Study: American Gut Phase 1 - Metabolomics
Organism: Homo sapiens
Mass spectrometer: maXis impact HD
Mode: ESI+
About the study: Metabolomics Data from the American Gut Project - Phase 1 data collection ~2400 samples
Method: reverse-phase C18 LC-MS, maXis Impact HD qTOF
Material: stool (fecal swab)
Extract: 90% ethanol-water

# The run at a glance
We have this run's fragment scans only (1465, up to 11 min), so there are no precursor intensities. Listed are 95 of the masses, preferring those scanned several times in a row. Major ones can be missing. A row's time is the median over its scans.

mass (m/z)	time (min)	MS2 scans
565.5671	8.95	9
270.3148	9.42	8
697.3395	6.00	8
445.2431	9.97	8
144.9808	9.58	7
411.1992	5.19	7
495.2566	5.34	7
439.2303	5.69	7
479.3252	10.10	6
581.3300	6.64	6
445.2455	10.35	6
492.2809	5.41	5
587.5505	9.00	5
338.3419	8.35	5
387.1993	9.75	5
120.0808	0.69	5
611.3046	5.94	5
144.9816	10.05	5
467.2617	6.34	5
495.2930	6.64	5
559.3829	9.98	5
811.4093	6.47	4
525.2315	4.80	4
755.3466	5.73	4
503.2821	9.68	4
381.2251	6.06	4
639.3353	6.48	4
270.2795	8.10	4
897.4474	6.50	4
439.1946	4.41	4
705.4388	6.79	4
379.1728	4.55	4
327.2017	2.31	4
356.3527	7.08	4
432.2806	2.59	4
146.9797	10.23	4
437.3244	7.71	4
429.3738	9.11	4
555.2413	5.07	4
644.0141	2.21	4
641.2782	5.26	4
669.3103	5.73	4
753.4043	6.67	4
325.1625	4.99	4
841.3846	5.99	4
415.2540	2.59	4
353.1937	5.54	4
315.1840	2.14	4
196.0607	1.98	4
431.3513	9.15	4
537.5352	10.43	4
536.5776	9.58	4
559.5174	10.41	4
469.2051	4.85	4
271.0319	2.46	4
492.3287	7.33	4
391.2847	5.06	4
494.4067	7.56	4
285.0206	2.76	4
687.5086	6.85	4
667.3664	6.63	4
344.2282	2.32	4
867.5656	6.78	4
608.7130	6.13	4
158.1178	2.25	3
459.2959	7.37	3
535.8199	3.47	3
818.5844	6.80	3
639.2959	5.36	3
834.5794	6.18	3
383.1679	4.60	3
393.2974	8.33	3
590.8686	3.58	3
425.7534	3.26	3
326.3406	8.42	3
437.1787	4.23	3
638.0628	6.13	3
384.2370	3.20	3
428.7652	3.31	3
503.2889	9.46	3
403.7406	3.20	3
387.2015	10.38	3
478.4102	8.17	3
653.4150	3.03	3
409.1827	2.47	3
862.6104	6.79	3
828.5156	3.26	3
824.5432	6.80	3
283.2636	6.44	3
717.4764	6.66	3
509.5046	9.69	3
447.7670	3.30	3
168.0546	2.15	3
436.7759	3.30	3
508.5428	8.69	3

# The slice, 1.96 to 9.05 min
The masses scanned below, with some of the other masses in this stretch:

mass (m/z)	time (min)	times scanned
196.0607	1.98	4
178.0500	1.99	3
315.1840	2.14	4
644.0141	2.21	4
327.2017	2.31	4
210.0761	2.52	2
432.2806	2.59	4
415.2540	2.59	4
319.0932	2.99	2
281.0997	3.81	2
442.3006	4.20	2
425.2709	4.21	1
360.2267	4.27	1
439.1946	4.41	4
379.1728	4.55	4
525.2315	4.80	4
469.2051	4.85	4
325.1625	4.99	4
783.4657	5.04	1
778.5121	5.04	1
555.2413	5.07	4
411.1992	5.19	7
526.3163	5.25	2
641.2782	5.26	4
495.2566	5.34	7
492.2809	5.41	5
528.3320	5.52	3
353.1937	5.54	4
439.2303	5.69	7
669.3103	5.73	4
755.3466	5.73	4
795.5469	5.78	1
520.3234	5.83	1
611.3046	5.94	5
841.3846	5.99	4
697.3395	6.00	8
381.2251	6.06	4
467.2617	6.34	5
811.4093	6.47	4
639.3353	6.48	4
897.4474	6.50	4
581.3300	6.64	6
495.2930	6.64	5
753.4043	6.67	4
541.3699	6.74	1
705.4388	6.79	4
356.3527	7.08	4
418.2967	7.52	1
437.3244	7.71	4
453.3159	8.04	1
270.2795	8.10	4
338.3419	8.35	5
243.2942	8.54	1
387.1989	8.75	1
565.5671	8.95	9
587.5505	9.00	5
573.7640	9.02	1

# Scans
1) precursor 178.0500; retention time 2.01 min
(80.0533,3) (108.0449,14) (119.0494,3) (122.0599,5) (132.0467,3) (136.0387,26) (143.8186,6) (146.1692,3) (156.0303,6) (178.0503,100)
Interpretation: Likely N-Acetyl Mesalazine, CC(=O)Nc1ccc(O)c(C(=O)O)c1 (C9H9NO4, [M+H-H2O]+). A better scan would help confirm this.
Peak assignments: 178.0503 precursor; 136.0387 C7H6NO2+ loss of C2H2O; 122.0599 C7H8NO+ loss of C2O2; 119.0494 C8H7O+ loss of CHNO2; 108.0449 C6H6NO+ loss of C3H2O2
Structure candidates for C9H9NO4 [M+H-H2O]+, most likely first: 86% N-Acetyl Mesalazine, CC(=O)Nc1ccc(O)c(C(=O)O)c1; 14% other

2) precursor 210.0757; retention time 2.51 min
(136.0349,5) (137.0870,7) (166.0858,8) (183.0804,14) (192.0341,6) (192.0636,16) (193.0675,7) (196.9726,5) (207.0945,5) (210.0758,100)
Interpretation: Ion C10H12NO4+, likely [M+H]+ of C10H11NO4; structure open.

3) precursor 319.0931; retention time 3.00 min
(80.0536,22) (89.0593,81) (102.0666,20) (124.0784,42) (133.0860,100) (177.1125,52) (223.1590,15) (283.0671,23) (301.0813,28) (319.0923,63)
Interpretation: Best ion formula, uncertain: C15H15N2O6+. A better scan would help confirm this.

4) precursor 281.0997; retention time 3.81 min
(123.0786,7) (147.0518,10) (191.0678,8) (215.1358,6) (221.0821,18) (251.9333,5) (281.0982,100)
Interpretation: Best ion formula, uncertain: C12H18NaO6+.

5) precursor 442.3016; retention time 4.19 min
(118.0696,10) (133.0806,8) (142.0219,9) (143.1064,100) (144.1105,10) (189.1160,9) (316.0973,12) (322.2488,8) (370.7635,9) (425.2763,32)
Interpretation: [M+NH4]+ of C20H40O9; best candidate, uncertain: CCCCCC(=O)OCCOCCOCCOCCOCCOCCOCCO. A better scan would help confirm this.
Peak assignments: 425.2763 C20H41O9+ loss of NH3; 143.1064 C8H15O2+
Structure candidates for C20H40O9 [M+NH4]+, most likely first: 60% CCCCCC(=O)OCCOCCOCCOCCOCCOCCOCCO; 40% other

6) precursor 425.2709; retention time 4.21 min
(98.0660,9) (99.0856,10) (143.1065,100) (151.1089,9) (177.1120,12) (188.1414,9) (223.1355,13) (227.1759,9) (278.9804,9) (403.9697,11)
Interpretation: Comes out with scan 5, and together they fit one molecule, C20H40O9, as [M+NH4]+ there and [M+H]+ here. Going by this scan only: Best ion formula, uncertain: C27H37O4+. A better scan would help confirm this.
Peak assignments: 143.1065 C8H15O2+

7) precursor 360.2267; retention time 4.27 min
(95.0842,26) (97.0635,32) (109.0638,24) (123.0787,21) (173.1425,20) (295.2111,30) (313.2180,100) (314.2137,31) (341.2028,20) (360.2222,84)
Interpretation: Not annotated.

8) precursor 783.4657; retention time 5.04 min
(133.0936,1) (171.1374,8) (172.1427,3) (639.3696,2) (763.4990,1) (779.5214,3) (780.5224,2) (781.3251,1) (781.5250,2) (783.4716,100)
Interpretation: Best ion formula, uncertain: C36H72NaO16+. This ion alone may not settle the call.

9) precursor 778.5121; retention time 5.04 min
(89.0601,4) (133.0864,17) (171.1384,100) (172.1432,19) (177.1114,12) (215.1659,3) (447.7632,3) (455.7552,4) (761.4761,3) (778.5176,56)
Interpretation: [M+NH4]+ of C36H72O16; best candidate, uncertain: CCCCCCCC(=O)OCCOCCOCCOCCOCCOCCOCCOCCOCCOCCOCCOCCOCCOCCO.
Peak assignments: 778.5176 precursor; 177.1114 C8H17O4+; 171.1384 C10H19O2+; 133.0864 C6H13O3+
Structure candidates for C36H72O16 [M+NH4]+, most likely first: 69% CCCCCCCC(=O)OCCOCCOCCOCCOCCOCCOCCOCCOCCOCCOCCOCCOCCOCCO; 4% CCCCC(CC)C(=O)OCCOCCOCCOCCOCCOCCOCCOCCOCCOCCOCCOCCOCCOCCO; 27% other

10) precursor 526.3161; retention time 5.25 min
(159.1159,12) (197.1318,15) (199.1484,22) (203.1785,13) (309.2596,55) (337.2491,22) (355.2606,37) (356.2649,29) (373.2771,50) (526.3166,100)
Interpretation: Best ion formula, uncertain: C31H44NO6+. A better scan would help confirm this.

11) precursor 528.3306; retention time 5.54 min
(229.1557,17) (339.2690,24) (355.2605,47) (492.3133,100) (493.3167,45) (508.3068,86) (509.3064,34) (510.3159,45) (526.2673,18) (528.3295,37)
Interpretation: The ion is C31H46NO6+. A better scan would help confirm this.

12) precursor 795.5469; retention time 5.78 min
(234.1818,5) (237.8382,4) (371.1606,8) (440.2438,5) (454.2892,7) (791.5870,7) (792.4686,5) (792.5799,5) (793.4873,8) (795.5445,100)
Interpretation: Best ion formula, uncertain: C39H80NaO14+. This ion alone may not settle the call.

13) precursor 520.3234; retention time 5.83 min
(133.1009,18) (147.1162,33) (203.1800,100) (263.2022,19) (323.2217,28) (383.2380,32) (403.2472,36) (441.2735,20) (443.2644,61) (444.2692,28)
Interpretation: Small ions: 147.1162 C11H15+, 133.1009 C10H13+.

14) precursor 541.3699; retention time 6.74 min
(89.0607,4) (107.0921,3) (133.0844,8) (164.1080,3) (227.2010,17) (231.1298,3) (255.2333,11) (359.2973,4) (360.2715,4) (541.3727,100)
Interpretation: Best ion formula, uncertain: C30H53O8+. A better scan would help confirm this.

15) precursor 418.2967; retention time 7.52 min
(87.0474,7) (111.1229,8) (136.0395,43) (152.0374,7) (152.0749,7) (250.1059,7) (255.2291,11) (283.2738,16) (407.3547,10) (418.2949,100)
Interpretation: Best ion formula, uncertain: C25H40NO4+. A better scan would help confirm this.

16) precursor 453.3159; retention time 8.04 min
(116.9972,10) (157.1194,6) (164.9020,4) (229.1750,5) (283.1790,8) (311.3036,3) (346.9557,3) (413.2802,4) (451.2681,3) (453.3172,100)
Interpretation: Best ion formula, uncertain: C24H46NaO6+. A better scan would help confirm this.

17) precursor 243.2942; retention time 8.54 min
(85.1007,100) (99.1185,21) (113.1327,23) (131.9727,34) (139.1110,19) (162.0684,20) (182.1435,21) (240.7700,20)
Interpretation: Not annotated.

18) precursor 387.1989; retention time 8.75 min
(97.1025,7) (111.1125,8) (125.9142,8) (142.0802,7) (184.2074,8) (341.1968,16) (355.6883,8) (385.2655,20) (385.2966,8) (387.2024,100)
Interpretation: No confident match or formula.

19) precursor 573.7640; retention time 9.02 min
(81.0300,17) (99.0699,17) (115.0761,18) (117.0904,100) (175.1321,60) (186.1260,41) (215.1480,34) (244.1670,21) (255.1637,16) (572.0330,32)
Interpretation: No confident match or formula.

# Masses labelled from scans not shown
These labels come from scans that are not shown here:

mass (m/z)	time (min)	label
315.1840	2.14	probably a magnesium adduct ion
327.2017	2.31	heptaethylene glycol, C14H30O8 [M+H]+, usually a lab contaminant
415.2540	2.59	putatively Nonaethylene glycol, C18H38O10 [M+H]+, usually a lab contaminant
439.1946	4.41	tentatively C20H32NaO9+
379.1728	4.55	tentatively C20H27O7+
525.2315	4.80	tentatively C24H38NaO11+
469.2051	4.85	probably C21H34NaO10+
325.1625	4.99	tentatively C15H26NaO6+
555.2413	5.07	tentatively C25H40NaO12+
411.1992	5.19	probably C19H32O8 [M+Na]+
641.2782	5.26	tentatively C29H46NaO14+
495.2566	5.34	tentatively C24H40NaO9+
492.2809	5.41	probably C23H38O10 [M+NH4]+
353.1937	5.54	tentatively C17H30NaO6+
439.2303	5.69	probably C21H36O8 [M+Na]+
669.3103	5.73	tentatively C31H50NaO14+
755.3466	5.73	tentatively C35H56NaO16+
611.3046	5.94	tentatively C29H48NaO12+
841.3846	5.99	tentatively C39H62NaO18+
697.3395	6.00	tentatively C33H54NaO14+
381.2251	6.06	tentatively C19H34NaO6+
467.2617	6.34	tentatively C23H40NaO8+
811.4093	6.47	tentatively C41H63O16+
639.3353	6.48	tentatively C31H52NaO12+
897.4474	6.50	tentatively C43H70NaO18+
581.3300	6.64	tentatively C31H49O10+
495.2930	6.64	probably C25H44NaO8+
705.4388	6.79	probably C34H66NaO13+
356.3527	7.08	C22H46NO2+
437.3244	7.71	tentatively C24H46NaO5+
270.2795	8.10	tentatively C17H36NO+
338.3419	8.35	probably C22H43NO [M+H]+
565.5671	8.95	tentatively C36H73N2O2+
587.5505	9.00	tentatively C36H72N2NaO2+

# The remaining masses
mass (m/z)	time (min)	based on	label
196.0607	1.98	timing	probably [M+H]+ of the molecule that gives 178.0500 (likely N-Acetyl Mesalazine)
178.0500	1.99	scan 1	likely N-Acetyl Mesalazine, C9H9NO4 [M+H-H2O]+
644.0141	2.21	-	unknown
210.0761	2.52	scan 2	probably C10H11NO4 [M+H]+
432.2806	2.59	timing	probably [M+NH4]+ of the molecule that gives 415.2540 (putatively Nonaethylene glycol), usually a lab contaminant
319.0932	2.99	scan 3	tentatively C15H15N2O6+
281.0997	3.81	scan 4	tentatively C12H18NaO6+
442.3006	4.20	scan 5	tentatively CCCCCC(=O)OCCOCCOCCOCCOCCOCCOCCO, C20H40O9 [M+NH4]+, usually a lab contaminant
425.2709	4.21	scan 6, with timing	tentatively C27H37O4+, though it may just be [M+H]+ of the molecule that gives 442.3006 (tentatively CCCCCC(=O)OCCOCCOCCOCCOCCOCCOCCO), usually a lab contaminant
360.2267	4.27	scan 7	unknown
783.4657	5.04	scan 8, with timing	probably [M+Na]+ of the molecule that gives 778.5121 (C36H72O16), usually a lab contaminant
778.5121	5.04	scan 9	tentatively CCCCCCCC(=O)OCCOCCOCCOCCOCCOCCOCCOCCOCCOCCOCCOCCOCCOCCO, C36H72O16 [M+NH4]+, usually a lab contaminant
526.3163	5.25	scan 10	tentatively C31H44NO6+
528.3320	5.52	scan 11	probably C31H46NO6+
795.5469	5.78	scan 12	tentatively C39H80NaO14+
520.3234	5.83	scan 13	unknown
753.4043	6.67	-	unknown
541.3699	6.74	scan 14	tentatively C30H53O8+, in a PEG-type series, so probably a contaminant
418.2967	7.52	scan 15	tentatively C25H40NO4+
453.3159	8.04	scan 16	tentatively C24H46NaO6+
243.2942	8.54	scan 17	unknown
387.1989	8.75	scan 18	unknown
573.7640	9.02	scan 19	unknown

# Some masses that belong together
- At 1.99 min, 2 masses probably come from one molecule, likely N-Acetyl Mesalazine (C9H9NO4): 178.0500 [M+H-H2O]+ and 196.0607 [M+H]+.
- At 2.59 min, 2 masses probably come from one molecule, putatively Nonaethylene glycol (C18H38O10), usually a lab contaminant: 415.2540 [M+H]+ and 432.2806 [M+NH4]+.
- At 5.04 min, 2 masses probably come from one molecule, tentatively CCCCCCCC(=O)OCCOCCOCCOCCOCCOCCOCCOCCOCCOCCOCCOCCOCCOCCO (C36H72O16), usually a lab contaminant: 778.5121 [M+NH4]+ and 783.4657 [M+Na]+.